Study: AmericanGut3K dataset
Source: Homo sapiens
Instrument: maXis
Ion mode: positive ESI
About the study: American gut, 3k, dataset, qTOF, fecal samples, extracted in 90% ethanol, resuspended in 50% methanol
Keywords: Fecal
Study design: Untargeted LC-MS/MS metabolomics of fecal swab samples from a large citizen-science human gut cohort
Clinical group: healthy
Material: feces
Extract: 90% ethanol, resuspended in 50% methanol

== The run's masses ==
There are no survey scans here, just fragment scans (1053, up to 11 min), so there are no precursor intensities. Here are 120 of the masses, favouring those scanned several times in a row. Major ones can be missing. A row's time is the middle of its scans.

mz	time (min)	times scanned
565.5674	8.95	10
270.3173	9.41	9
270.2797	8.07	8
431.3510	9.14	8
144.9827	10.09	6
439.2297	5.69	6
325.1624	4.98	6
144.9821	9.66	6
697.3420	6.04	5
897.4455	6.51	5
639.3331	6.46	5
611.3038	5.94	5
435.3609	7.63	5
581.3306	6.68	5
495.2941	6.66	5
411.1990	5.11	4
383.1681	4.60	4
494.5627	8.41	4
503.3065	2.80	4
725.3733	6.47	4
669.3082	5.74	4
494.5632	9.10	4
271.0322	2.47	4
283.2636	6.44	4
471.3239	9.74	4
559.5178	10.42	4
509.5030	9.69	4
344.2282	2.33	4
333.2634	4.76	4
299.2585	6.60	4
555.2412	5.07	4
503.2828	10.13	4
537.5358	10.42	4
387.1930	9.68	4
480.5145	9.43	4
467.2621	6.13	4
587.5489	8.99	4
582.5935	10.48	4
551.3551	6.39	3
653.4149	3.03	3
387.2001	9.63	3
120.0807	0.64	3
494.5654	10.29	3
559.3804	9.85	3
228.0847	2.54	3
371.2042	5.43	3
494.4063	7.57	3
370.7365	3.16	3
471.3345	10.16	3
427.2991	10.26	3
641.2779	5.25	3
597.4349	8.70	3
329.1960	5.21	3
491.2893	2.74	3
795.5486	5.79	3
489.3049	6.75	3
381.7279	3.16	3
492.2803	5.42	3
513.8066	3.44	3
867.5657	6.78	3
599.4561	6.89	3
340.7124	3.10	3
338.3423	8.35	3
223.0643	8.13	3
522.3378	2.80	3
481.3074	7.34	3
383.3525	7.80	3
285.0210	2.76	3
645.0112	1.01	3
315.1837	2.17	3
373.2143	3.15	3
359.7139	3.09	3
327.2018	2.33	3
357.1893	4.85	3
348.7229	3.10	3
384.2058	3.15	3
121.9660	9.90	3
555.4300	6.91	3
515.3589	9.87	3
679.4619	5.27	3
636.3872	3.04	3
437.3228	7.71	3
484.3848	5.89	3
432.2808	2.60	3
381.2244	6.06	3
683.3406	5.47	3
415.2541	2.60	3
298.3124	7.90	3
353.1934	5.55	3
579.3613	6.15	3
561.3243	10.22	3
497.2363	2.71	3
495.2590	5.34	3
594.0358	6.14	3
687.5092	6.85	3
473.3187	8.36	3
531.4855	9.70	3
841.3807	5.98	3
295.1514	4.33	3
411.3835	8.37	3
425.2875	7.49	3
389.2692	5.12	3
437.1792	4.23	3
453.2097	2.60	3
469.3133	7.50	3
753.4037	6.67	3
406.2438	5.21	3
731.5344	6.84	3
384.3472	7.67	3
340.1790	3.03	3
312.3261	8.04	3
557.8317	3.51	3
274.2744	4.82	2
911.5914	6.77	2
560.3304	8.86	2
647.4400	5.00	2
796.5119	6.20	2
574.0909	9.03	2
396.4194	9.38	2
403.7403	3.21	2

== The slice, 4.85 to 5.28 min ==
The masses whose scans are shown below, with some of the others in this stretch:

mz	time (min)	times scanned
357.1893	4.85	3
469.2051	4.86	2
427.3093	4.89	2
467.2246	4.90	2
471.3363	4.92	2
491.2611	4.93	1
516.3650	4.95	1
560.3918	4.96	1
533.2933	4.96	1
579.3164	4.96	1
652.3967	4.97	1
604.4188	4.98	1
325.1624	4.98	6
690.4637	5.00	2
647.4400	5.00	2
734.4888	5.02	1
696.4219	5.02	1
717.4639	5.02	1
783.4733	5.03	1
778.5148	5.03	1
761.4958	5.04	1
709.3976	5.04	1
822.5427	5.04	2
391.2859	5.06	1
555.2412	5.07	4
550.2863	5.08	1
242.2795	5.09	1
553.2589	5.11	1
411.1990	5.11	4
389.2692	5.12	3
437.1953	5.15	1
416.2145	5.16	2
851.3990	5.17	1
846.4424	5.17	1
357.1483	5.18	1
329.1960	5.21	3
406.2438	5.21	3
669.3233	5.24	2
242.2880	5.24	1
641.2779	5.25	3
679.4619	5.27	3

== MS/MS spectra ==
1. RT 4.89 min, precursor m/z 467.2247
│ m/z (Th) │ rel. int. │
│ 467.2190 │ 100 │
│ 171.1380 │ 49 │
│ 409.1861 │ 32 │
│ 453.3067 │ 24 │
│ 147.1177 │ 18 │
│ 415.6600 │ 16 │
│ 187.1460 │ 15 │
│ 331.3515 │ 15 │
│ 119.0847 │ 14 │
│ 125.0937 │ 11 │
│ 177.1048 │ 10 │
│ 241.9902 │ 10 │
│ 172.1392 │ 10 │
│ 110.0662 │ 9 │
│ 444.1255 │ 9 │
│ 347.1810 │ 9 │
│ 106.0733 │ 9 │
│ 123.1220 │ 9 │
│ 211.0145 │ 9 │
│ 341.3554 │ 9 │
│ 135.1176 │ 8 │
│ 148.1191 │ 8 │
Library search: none. No formula scored well. By mass alone: 171.1380 C10H19O2+, 119.0847 C9H11+.

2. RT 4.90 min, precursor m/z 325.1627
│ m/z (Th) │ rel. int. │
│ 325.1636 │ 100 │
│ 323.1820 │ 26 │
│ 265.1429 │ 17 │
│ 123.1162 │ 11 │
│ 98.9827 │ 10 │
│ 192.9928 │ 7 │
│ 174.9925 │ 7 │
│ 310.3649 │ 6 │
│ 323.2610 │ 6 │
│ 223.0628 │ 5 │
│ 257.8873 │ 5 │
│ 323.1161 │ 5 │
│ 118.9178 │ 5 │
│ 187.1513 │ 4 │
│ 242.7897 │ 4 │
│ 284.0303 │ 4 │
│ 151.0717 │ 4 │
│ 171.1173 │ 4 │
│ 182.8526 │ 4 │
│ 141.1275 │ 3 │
Ion formula probably C15H26NaO6+. A better scan would help confirm this.

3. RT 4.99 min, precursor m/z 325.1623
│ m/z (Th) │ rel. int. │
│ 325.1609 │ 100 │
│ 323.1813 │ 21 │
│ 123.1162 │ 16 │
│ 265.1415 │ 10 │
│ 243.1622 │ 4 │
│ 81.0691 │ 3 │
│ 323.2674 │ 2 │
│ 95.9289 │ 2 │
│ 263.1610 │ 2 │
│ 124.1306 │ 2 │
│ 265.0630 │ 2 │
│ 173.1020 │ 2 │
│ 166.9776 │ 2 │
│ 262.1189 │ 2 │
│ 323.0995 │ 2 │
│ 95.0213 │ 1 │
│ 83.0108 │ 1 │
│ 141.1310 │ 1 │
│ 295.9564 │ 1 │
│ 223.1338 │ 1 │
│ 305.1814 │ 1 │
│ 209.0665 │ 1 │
Ion formula probably C15H26NaO6+. A better scan would help confirm this. Estimated probability 0.86.
Peaks: 325.1609 C15H26NaO6+ precursor | 265.1415 C13H22NaO4+ | 263.1610 C14H24NaO3+ | 223.1338 C13H19O3+ | 123.1162 C9H15+ | 83.0108 C2H4NaO2+ | 81.0691 C6H9+

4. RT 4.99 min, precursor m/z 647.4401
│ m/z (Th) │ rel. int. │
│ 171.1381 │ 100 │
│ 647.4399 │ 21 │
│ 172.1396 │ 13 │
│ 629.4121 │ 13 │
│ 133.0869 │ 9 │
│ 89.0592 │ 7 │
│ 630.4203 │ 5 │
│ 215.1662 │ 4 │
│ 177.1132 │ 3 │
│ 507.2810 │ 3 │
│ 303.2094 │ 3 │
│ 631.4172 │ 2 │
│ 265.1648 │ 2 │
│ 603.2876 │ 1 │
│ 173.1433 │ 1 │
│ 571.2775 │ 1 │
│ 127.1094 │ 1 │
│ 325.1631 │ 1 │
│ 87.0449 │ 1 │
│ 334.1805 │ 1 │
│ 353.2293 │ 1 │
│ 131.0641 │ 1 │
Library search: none. No formula scored well. By mass alone: 171.1381 C10H19O2+, 89.0592 C4H9O2+.

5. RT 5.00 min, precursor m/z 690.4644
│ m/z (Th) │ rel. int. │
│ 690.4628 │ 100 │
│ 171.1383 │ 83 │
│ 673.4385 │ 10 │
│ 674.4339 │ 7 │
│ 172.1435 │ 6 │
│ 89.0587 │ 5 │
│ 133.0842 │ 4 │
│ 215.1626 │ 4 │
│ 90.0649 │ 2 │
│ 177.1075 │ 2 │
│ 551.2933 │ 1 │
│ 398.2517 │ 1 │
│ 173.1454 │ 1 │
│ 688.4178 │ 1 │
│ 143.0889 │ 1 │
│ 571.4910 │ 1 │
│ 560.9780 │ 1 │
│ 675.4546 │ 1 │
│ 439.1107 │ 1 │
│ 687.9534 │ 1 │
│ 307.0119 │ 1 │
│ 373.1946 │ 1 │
[M+NH4]+ of C32H64O14, probably CCCCCCCC(=O)OCCOCCOCCOCCOCCOCCOCCOCCOCCOCCOCCOCCO. Estimated probability 0.76. Class: Fatty Acyls.
Peaks: 690.4628 C32H68NO14+ precursor | 674.4339 C31H64NO14+ | 673.4385 C32H65O14+ | 215.1626 C12H23O3+ from *CCOCCOC(=O)CCCCCCC | 171.1383 C10H19O2+ from *CCOC(=O)CCCCCCC | 89.0587 C4H9O2+ from *CCOCCO
Candidates for C32H64O14 [M+NH4]+, with the chance of each: CCCCCCCC(=O)OCCOCCOCCOCCOCCOCCOCCOCCOCCOCCOCCOCCO (0.76) | other (0.24)

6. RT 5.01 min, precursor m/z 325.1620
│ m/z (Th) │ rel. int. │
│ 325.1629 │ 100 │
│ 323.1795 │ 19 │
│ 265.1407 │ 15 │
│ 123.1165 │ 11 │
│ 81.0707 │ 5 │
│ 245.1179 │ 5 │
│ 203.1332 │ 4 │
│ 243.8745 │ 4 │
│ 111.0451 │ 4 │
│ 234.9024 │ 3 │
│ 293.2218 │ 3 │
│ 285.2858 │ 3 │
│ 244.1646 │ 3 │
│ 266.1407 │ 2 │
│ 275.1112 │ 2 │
Ion formula probably C15H26NaO6+. A better scan would help confirm this.

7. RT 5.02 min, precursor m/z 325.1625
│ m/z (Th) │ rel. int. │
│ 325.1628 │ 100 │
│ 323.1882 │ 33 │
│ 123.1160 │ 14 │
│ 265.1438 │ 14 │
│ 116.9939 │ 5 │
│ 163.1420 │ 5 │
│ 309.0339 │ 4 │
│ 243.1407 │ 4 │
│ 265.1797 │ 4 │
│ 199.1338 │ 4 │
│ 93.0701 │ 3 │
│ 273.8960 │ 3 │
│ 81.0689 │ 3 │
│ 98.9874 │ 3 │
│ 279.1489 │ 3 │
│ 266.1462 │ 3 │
Ion formula probably C15H26NaO6+. A better scan would help confirm this.

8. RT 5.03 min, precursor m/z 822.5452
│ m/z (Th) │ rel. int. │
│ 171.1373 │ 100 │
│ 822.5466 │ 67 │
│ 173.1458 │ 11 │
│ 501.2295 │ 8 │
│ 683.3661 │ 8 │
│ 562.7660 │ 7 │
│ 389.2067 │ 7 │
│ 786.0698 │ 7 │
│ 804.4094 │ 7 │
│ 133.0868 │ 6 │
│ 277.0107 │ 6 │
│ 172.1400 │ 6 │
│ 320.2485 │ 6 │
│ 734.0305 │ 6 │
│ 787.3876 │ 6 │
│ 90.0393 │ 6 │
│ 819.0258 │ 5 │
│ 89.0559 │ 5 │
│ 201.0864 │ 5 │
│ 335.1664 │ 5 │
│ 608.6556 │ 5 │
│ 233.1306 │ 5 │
Tentatively CCCCCCCC(=O)OCCOCCOCCOCCOCCOCCOCCOCCOCCOCCOCCOCCOCCOCCOCCO (C38H76O17, [M+NH4]+). Estimated probability 0.66. Class: Fatty Acyls. A better scan would help confirm this.
Peaks: 822.5466 C38H80NO17+ precursor | 233.1306 C18H17+ | 171.1373 C10H19O2+
Candidates for C38H76O17 [M+NH4]+, with the chance of each: CCCCCCCC(=O)OCCOCCOCCOCCOCCOCCOCCOCCOCCOCCOCCOCCOCCOCCOCCO (0.66) | CCCCC(CC)C(=O)OCCOCCOCCOCCOCCOCCOCCOCCOCCOCCOCCOCCOCCOCCOCCO (0.03) | other (0.31)

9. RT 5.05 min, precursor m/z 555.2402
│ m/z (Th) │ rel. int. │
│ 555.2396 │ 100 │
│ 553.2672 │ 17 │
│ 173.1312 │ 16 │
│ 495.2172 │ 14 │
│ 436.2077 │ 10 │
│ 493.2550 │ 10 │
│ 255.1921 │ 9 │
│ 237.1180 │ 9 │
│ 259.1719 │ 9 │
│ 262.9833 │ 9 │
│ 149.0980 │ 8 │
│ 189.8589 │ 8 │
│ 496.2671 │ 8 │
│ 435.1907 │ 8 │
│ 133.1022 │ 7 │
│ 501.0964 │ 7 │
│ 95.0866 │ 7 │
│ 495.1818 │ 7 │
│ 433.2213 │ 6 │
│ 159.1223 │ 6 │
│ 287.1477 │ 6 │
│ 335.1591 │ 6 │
Ion formula probably C25H40NaO12+. A better scan would help confirm this.

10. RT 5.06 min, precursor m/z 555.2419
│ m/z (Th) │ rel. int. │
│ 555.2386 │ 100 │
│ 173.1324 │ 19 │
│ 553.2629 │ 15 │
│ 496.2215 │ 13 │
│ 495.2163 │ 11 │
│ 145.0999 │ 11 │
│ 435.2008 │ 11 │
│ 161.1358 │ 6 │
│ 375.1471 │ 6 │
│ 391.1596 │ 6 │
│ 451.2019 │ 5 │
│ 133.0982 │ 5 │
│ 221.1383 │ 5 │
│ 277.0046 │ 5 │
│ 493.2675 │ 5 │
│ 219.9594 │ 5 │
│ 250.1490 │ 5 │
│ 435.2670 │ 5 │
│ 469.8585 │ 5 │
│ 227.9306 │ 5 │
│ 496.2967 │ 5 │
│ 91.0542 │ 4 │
Ion formula probably C25H40NaO12+. A better scan would help confirm this.

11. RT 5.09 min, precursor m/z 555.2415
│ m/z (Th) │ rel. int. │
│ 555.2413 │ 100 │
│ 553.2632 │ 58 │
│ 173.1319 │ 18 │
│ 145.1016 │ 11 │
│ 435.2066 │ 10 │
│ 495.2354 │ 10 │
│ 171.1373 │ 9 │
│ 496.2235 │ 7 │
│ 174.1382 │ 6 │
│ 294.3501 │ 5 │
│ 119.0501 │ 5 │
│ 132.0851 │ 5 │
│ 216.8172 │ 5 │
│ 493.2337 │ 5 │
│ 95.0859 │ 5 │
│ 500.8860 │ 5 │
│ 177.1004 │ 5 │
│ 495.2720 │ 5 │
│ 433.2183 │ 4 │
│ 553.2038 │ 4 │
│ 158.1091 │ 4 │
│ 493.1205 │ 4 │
Ion formula probably C25H40NaO12+. A better scan would help confirm this.

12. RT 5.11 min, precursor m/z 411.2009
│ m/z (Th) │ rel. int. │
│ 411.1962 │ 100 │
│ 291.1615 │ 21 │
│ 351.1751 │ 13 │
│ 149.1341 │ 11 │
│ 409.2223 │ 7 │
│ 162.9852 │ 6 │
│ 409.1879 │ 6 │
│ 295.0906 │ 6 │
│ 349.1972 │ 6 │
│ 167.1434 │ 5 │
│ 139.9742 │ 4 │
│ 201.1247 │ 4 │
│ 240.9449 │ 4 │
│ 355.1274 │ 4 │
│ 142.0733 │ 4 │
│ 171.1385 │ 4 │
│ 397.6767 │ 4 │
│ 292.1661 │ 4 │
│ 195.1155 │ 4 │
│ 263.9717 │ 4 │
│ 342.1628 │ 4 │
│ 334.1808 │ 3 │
Ion formula probably C19H32NaO8+. A better scan would help confirm this.

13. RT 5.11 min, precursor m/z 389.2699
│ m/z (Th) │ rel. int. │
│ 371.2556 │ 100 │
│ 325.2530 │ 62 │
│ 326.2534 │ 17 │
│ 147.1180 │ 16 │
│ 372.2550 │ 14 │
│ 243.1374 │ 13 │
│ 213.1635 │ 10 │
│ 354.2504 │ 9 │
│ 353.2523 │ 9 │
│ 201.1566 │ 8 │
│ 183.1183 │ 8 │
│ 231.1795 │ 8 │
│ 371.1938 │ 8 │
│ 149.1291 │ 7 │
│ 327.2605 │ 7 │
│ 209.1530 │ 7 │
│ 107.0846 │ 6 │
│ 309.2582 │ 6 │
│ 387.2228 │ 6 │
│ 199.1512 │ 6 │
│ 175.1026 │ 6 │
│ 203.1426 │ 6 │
Ion formula probably C24H37O4+. Estimated probability 0.79.
Peaks: 371.2556 C24H35O3+ | 325.2530 C23H33O+ | 309.2582 C23H33+ | 243.1374 C16H19O2+ | 213.1635 C16H21+ | 209.1530 C13H21O2+ | 203.1426 C14H19O+ | 107.0846 C8H11+
Candidates for C24H36O4 [M+H]+, with the chance of each: 3,12-Diketocholanic acid, CC(CCC(=O)O)C1CCC2C3CCC4CC(=O)CCC4(C)C3CC(=O)C12C (0.17) | 7,12-Dioxo-5beta-cholan-24-oic acid, CC(CCC(=O)O)C1CCC2C3C(=O)CC4CCCCC4(C)C3CC(=O)C12C (0.04) | other (0.79)

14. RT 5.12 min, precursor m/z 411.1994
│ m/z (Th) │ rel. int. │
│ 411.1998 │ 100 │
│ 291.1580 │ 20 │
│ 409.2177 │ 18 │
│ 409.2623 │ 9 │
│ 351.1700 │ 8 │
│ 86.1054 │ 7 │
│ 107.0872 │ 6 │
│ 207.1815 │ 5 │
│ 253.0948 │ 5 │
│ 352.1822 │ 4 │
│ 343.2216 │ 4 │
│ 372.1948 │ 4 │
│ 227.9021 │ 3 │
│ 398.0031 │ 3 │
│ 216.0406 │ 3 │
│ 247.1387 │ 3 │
Ion formula probably C19H32NaO8+. A better scan would help confirm this.

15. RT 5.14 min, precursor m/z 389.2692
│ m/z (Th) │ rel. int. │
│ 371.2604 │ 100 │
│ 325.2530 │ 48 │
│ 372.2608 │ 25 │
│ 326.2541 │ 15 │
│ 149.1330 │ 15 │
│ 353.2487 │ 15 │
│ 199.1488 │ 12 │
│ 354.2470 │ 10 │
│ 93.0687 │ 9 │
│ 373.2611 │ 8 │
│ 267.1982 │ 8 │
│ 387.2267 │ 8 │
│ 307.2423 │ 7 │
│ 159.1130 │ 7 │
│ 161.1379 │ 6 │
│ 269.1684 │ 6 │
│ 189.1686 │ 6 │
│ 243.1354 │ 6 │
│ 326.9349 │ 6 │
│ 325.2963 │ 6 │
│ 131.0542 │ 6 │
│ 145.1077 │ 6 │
C24H37O4+; most likely C24H36O4 as [M+H]+. No structure assigned.

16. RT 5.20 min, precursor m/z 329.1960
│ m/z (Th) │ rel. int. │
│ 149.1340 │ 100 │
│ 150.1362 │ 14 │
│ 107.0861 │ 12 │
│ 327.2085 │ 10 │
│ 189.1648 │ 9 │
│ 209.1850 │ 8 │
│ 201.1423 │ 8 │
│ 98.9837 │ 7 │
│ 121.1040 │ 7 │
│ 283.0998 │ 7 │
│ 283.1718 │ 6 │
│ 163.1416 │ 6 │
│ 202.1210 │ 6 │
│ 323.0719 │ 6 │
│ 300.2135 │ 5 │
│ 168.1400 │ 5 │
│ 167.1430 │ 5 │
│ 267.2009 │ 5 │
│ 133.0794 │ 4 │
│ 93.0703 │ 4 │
Ion formula C17H29O6+; adduct and structure open. A better scan would help confirm this. Much of the strong signal is not assigned to this ion.

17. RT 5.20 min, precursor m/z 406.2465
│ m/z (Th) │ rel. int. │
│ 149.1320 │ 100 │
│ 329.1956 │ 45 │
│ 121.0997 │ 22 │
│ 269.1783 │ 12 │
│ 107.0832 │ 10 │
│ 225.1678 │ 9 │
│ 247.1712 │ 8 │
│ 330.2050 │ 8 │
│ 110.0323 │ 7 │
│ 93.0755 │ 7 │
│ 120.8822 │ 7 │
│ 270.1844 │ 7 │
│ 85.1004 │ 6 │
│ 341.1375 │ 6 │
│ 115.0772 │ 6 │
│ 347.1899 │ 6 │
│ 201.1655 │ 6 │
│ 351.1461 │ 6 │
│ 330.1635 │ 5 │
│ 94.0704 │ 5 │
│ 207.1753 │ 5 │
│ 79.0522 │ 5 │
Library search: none. No formula scored well. By mass alone: 149.1320 C11H17+, 85.1004 C6H13+.

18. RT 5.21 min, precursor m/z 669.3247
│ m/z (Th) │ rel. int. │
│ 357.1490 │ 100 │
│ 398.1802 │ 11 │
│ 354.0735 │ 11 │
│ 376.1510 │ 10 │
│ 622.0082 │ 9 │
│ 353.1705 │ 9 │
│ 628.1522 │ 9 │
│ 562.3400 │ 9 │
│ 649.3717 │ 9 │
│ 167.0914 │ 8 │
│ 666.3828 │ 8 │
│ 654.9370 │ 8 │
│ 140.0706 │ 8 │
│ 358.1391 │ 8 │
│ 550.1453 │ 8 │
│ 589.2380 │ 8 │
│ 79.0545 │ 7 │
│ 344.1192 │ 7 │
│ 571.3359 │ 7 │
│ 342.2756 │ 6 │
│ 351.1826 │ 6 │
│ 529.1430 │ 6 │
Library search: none. No formula scored well. By mass alone: 140.0706 C7H10NO2+, 79.0545 C6H7+.

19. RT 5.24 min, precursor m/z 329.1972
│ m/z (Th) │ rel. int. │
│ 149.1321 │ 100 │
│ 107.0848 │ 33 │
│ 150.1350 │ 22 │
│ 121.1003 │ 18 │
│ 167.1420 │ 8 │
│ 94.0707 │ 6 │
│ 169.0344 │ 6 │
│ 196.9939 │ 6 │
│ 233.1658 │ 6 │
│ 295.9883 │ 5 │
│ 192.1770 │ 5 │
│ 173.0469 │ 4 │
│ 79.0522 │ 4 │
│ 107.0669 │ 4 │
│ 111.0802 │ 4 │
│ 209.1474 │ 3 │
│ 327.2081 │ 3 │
C17H29O6+; most likely C17H28O6 as [M+H]+. No structure assigned. A better scan would help confirm this. Estimated probability 0.73.
Peaks: 167.1420 C11H19O+ | 149.1321 C11H17+ | 121.1003 C9H13+ | 111.0802 C7H11O+ | 107.0848 C8H11+

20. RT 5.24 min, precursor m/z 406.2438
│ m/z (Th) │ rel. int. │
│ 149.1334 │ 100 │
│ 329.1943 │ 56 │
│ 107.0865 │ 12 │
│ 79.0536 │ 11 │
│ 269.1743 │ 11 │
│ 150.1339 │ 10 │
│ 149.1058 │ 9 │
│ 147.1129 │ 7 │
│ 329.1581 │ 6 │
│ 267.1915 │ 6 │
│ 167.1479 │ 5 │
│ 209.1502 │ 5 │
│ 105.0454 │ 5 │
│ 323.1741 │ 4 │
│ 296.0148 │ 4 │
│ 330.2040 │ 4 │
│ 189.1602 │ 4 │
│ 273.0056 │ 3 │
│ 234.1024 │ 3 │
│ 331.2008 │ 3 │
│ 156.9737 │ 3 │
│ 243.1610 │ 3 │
Ion formula probably C19H36NO8+. A better scan would help confirm this.

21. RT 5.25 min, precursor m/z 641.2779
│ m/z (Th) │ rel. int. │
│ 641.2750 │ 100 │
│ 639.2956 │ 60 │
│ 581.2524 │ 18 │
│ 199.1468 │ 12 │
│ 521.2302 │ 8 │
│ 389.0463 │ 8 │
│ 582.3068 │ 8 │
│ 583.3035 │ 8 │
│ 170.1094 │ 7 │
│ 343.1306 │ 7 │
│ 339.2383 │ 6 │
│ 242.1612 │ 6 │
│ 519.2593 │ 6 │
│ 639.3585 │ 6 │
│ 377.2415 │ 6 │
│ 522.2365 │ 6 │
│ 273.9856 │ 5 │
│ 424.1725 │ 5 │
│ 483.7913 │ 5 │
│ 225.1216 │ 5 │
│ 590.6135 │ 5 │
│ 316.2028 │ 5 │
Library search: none. No formula scored well.

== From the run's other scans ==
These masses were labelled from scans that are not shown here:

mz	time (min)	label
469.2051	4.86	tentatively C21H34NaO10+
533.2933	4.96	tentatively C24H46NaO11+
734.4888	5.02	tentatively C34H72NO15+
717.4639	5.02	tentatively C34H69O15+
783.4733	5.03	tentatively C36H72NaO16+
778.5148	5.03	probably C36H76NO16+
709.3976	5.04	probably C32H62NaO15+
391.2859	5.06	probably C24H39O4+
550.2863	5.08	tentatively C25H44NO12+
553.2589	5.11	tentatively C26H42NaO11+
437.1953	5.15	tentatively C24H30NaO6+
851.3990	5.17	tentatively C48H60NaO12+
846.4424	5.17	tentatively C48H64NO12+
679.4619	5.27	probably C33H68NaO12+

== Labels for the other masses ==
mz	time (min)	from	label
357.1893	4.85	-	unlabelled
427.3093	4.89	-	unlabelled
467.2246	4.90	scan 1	unlabelled
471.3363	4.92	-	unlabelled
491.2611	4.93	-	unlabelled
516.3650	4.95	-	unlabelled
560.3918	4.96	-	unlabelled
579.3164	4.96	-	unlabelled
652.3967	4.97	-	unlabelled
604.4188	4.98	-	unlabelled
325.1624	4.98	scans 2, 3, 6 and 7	tentatively C15H26NaO6+
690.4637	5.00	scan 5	likely CCCCCCCC(=O)OCCOCCOCCOCCOCCOCCOCCOCCOCCOCCOCCOCCO, C32H64O14 [M+NH4]+, usually a lab contaminant
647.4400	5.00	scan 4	unlabelled
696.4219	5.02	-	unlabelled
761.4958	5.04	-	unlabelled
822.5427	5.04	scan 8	tentatively CCCCCCCC(=O)OCCOCCOCCOCCOCCOCCOCCOCCOCCOCCOCCOCCOCCOCCOCCO, C38H76O17 [M+NH4]+, usually a lab contaminant
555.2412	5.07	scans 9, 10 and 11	tentatively C25H40NaO12+
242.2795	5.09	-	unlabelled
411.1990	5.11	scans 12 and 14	tentatively C19H32NaO8+
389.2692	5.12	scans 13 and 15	probably C24H36O4 [M+H]+
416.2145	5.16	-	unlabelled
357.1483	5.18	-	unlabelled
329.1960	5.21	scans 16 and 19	probably C17H28O6 [M+H]+
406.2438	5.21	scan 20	tentatively C19H36NO8+
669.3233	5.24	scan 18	unlabelled
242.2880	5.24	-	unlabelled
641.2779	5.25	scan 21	unlabelled